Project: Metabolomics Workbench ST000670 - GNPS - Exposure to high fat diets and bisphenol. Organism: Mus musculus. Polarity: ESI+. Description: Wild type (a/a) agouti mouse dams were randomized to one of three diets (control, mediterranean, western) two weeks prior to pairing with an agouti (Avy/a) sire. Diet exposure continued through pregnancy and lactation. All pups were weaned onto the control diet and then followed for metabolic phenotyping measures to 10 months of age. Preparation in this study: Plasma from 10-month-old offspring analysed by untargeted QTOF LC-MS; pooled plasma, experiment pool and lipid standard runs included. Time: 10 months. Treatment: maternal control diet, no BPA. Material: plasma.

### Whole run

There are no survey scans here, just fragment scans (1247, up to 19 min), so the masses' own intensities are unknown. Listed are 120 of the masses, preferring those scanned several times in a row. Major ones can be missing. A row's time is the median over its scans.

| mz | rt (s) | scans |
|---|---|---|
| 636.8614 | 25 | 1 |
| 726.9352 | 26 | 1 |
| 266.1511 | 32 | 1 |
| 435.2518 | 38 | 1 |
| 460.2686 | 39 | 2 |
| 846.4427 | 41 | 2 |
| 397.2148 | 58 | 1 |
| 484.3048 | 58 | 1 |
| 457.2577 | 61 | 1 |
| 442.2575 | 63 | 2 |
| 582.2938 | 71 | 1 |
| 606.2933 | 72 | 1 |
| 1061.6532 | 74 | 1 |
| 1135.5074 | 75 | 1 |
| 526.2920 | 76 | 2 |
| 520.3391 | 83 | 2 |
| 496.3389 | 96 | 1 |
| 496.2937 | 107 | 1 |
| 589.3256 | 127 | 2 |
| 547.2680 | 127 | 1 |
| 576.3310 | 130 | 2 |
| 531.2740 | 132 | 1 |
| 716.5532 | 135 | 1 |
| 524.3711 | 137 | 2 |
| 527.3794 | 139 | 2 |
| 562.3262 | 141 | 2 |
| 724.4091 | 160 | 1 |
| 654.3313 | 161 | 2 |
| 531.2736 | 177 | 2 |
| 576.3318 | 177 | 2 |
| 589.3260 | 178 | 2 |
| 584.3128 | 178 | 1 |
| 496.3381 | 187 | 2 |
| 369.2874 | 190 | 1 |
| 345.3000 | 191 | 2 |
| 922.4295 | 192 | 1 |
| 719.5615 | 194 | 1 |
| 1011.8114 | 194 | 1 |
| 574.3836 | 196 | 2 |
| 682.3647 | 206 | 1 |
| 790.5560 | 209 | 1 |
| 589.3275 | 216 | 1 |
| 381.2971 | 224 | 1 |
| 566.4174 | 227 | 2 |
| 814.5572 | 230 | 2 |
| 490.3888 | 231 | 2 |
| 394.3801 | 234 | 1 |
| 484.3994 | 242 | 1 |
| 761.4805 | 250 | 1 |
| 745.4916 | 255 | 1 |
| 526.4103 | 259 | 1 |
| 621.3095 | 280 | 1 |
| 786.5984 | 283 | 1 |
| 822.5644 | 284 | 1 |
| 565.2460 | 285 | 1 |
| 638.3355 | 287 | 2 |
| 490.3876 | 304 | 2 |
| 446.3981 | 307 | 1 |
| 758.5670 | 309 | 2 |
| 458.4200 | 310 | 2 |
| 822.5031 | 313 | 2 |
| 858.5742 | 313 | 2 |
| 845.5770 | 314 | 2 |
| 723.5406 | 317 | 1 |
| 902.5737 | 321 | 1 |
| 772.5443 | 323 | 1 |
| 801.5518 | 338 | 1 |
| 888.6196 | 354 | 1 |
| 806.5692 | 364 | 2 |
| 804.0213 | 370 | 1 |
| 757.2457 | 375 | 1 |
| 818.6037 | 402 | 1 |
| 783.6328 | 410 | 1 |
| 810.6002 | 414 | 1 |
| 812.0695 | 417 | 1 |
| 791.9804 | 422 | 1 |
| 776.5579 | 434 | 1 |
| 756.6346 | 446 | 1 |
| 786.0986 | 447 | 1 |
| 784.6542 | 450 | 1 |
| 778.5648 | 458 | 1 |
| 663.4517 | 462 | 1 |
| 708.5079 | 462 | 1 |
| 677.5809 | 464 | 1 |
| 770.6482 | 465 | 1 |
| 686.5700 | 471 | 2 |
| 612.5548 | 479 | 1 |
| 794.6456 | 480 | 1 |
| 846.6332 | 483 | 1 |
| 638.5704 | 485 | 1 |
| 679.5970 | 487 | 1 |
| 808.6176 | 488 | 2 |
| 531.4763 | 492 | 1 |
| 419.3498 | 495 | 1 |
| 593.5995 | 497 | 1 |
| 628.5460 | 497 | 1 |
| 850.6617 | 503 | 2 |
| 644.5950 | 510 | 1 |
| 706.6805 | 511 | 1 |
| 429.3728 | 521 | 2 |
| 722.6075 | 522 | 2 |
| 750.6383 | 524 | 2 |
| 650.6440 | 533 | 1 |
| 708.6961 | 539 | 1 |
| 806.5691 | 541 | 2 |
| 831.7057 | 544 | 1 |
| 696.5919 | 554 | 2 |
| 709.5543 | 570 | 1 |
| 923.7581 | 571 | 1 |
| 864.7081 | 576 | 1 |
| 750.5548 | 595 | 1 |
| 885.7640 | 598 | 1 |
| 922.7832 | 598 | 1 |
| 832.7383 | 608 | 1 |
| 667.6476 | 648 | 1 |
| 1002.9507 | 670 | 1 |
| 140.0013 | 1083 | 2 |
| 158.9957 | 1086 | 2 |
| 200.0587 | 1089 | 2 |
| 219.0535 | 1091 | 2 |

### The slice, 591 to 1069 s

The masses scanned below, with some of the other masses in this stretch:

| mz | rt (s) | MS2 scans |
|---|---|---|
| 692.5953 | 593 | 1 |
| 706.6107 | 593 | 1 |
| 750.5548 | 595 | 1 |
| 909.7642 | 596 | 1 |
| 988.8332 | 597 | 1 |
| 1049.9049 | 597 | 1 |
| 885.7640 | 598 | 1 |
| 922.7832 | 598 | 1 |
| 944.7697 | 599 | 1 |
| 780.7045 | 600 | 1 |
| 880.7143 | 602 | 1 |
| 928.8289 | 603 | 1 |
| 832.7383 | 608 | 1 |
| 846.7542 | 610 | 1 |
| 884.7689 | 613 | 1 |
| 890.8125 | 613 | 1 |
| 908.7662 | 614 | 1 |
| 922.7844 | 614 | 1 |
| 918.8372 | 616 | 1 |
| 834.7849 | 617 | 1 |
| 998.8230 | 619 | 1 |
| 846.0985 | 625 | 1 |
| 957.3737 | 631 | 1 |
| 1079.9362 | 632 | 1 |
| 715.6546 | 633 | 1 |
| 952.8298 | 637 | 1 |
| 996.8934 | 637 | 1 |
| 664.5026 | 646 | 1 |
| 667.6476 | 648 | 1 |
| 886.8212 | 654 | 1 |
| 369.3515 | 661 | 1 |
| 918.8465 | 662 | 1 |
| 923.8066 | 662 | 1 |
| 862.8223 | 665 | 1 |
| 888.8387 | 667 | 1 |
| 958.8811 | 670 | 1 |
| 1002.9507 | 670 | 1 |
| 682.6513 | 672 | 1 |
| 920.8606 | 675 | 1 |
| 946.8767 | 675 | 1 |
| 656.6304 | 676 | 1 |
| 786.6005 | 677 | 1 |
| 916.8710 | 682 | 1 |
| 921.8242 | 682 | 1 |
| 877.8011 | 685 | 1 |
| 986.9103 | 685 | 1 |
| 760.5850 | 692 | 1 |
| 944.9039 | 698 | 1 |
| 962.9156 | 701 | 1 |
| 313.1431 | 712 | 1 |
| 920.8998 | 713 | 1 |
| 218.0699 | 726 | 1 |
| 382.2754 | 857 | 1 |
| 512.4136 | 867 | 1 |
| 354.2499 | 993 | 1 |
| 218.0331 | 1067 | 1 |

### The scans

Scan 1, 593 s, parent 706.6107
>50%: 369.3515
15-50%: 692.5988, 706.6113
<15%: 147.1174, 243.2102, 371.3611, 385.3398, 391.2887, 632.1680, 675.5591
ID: Ion C47H80NO3+, likely [M+NH4]+ of C47H76O3; structure open. Confidence 0.74. Class: Steroids and steroid derivatives.
Peaks: m/z 147.1174 C11H15+ | m/z 243.2102 C18H27+ | m/z 369.3515 C27H45+ | m/z 692.5988 C46H78NO3+ | m/z 706.6113 precursor

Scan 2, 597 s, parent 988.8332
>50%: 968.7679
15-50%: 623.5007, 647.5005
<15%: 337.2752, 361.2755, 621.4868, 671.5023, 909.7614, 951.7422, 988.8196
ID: Ion formula probably C64H110NO6+. Much of the strong signal is not assigned to this ion.

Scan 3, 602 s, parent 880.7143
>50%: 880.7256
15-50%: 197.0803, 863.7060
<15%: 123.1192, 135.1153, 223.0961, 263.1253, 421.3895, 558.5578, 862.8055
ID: No confident match or formula.

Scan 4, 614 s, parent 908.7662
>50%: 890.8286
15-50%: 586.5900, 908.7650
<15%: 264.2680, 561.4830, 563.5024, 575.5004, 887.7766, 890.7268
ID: The ion is C58H102NO6+. Much of the strong signal is not assigned to this ion.

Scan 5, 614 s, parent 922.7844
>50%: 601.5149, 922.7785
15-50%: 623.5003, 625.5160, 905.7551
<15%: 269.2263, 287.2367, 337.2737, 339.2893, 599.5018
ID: Lipid: TG 56:7 (C59H100O6, [M+NH4]+).
Peaks: m/z 269.2263 C20H29+ | m/z 287.2367 C20H31O+ | m/z 337.2737 C21H37O3+ | m/z 339.2893 C21H39O3+ | m/z 599.5018 C39H67O4+ | m/z 623.5003 C41H67O4+ | m/z 625.5160 C41H69O4+ | m/z 905.7551 C59H101O6+ | m/z 922.7785 precursor

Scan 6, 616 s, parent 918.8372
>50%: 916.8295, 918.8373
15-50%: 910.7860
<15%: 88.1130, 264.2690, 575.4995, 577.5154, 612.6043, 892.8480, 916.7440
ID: Ion formula probably C58H110NO6+.

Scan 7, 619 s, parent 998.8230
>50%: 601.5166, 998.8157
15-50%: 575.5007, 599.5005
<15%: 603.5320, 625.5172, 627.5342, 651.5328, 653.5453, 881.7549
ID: Ion formula probably C65H108NO6+.
Peaks: m/z 575.5007 C37H67O4+ | m/z 599.5005 C39H67O4+ | m/z 601.5166 C39H69O4+ | m/z 603.5320 C39H71O4+ | m/z 625.5172 C41H69O4+ | m/z 627.5342 C41H71O4+ | m/z 651.5328 C43H71O4+ | m/z 998.8157 precursor

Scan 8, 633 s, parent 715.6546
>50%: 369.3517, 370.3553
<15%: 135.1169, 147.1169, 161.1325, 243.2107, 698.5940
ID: Formula candidates: C42H87N2O6+ 0.32.

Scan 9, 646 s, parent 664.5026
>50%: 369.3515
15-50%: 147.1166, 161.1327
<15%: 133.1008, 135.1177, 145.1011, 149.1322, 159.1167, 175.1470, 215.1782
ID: By mass alone: 161.1327 C12H17+, 159.1167 C12H15+, 149.1322 C11H17+, 147.1166 C11H15+, 145.1011 C11H13+, 135.1177 C10H15+, 133.1008 C10H13+.

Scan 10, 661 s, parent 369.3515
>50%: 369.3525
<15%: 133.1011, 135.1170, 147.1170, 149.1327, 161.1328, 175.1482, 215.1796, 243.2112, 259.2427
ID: The ion is C27H45+. Confidence 1.00.
Peaks: m/z 133.1011 C10H13+ | m/z 135.1170 C10H15+ | m/z 147.1170 C11H15+ | m/z 149.1327 C11H17+ | m/z 161.1328 C12H17+ | m/z 175.1482 C13H19+ | m/z 215.1796 C16H23+ | m/z 243.2112 C18H27+ | m/z 259.2427 C19H31+ | m/z 369.3525 precursor

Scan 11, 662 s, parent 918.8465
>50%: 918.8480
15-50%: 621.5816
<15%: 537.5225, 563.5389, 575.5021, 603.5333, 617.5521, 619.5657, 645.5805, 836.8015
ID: Lipid: TG 55:2 (C58H108O6, [M+NH4]+).
Peaks: m/z 537.5225 C35H69O3+ | m/z 563.5389 C37H71O3+ | m/z 575.5021 C37H67O4+ | m/z 603.5333 C39H71O4+ | m/z 617.5521 C40H73O4+ | m/z 619.5657 C40H75O4+ | m/z 621.5816 C40H77O4+ | m/z 645.5805 C42H77O4+ | m/z 918.8480 precursor

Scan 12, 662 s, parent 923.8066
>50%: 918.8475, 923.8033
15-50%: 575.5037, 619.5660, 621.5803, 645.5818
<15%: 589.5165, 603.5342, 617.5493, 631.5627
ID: Elutes with scan 11, and the two masses fit one molecule, C58H108O6, as [M+NH4]+ there and [M+Na]+ here. The ion is then C58H108NaO6+.

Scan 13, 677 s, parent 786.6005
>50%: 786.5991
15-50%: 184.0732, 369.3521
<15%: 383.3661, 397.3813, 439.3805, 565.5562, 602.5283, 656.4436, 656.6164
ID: Level 3: PC 36:2 | C44H84NO8P | [M+H]+.
Peaks: m/z 184.0732 C5H15NO4P+ | m/z 369.3521 C27H45+ | m/z 397.3813 C29H49+ | m/z 439.3805 C27H51O4+ | m/z 565.5562 C37H73O3+ | m/z 656.6164 C40H82NO5+ | m/z 786.5991 precursor

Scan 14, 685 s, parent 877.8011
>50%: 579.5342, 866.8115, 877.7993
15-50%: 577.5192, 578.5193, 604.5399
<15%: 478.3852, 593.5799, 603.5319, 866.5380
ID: Ion formula probably C55H106NO6+.

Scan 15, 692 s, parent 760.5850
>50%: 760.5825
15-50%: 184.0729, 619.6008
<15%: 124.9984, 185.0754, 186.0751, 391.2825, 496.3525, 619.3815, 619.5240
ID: Fragments are those of a phosphatidylcholine. Mass fits PC 34:1, C42H82NO8P, as [M+H]+.
Peaks: m/z 184.0729 C5H15NO4P+ | m/z 391.2825 C24H39O4+ | m/z 619.5240 C39H72O3P+ | m/z 619.6008 C41H79O3+ | m/z 760.5825 precursor

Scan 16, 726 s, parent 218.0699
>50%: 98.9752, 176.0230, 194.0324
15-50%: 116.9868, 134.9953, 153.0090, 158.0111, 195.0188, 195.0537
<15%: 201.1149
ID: Probably not a sample metabolite as such: calcium adduct ion, CaC7H16NO4+. Confidence 0.69.

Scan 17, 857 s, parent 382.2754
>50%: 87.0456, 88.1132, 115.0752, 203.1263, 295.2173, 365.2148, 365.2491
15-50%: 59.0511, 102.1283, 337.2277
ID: Mass differences fit NH3 to 365.2491. By mass alone: 102.1283 C6H16N+, 88.1132 C5H14N+.

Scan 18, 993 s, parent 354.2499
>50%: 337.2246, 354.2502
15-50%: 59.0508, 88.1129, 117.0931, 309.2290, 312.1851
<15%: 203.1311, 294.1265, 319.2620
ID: Mass differences fit NH3 to 337.2246, CH3NO to 309.2290. By mass alone: 88.1129 C5H14N+.

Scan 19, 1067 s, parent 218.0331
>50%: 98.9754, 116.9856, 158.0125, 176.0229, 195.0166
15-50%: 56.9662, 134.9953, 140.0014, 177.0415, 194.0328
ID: Reads as metal adduct ion. Confidence 0.67.

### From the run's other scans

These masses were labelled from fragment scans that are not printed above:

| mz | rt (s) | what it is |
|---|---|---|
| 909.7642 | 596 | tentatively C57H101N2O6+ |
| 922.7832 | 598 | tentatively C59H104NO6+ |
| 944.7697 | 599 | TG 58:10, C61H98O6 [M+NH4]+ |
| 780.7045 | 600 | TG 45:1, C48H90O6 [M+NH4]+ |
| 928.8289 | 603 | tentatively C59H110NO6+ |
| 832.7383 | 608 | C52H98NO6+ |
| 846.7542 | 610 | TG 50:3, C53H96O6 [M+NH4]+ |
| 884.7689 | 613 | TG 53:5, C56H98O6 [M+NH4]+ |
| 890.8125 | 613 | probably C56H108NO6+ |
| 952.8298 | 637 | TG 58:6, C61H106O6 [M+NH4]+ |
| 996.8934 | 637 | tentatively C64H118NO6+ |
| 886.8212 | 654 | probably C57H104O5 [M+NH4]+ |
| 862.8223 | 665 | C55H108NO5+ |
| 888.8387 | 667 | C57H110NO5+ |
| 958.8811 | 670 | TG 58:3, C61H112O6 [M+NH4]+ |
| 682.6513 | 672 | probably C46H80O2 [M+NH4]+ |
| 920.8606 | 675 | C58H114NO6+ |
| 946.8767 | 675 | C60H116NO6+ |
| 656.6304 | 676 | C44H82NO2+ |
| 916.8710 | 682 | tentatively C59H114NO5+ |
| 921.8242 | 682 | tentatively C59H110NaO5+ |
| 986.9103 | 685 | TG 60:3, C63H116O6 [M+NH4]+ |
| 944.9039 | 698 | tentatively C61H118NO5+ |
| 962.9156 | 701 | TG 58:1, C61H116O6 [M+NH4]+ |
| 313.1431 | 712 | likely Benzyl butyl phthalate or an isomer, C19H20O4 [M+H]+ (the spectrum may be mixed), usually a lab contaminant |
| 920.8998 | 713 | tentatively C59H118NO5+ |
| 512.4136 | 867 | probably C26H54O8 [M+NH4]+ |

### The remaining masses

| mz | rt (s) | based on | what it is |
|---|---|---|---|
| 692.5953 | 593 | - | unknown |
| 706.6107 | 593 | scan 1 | probably C47H76O3 [M+NH4]+ |
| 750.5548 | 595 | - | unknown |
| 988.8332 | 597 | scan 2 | tentatively C64H110NO6+ (the spectrum may be mixed) |
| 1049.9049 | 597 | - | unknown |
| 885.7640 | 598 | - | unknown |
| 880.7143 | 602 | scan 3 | unknown |
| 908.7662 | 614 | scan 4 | probably C58H102NO6+ (the spectrum may be mixed) |
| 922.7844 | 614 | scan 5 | TG 56:7, C59H100O6 [M+NH4]+ |
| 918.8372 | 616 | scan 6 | perhaps an isotope peak of C58H110NO6+ |
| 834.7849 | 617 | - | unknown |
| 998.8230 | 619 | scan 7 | tentatively C65H108NO6+ |
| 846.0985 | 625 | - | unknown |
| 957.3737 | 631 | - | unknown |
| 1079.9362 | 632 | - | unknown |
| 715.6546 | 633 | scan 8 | unknown |
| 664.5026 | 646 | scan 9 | unknown |
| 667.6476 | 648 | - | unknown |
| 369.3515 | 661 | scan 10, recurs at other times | C27H45+ (perhaps background, or a peak's tail) |
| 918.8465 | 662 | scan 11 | TG 55:2, C58H108O6 [M+NH4]+ |
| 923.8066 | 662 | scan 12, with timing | probably [M+Na]+ of the molecule that gives 918.8465 (TG 55:2) |
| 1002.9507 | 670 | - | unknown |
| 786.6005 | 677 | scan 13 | PC 36:2, C44H84NO8P [M+H]+ |
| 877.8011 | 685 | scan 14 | perhaps an isotope peak of C55H106NO6+ |
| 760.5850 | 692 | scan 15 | PC 34:1, C42H82NO8P [M+H]+ |
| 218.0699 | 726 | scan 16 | probably a calcium adduct ion |
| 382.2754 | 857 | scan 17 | unknown |
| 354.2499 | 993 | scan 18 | unknown |
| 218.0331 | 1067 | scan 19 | probably a metal adduct ion |

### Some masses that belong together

- At 662 s, 2 masses probably come from one molecule, TG 55:2 (C58H108O6): 918.8465 [M+NH4]+ and 923.8066 [M+Na]+.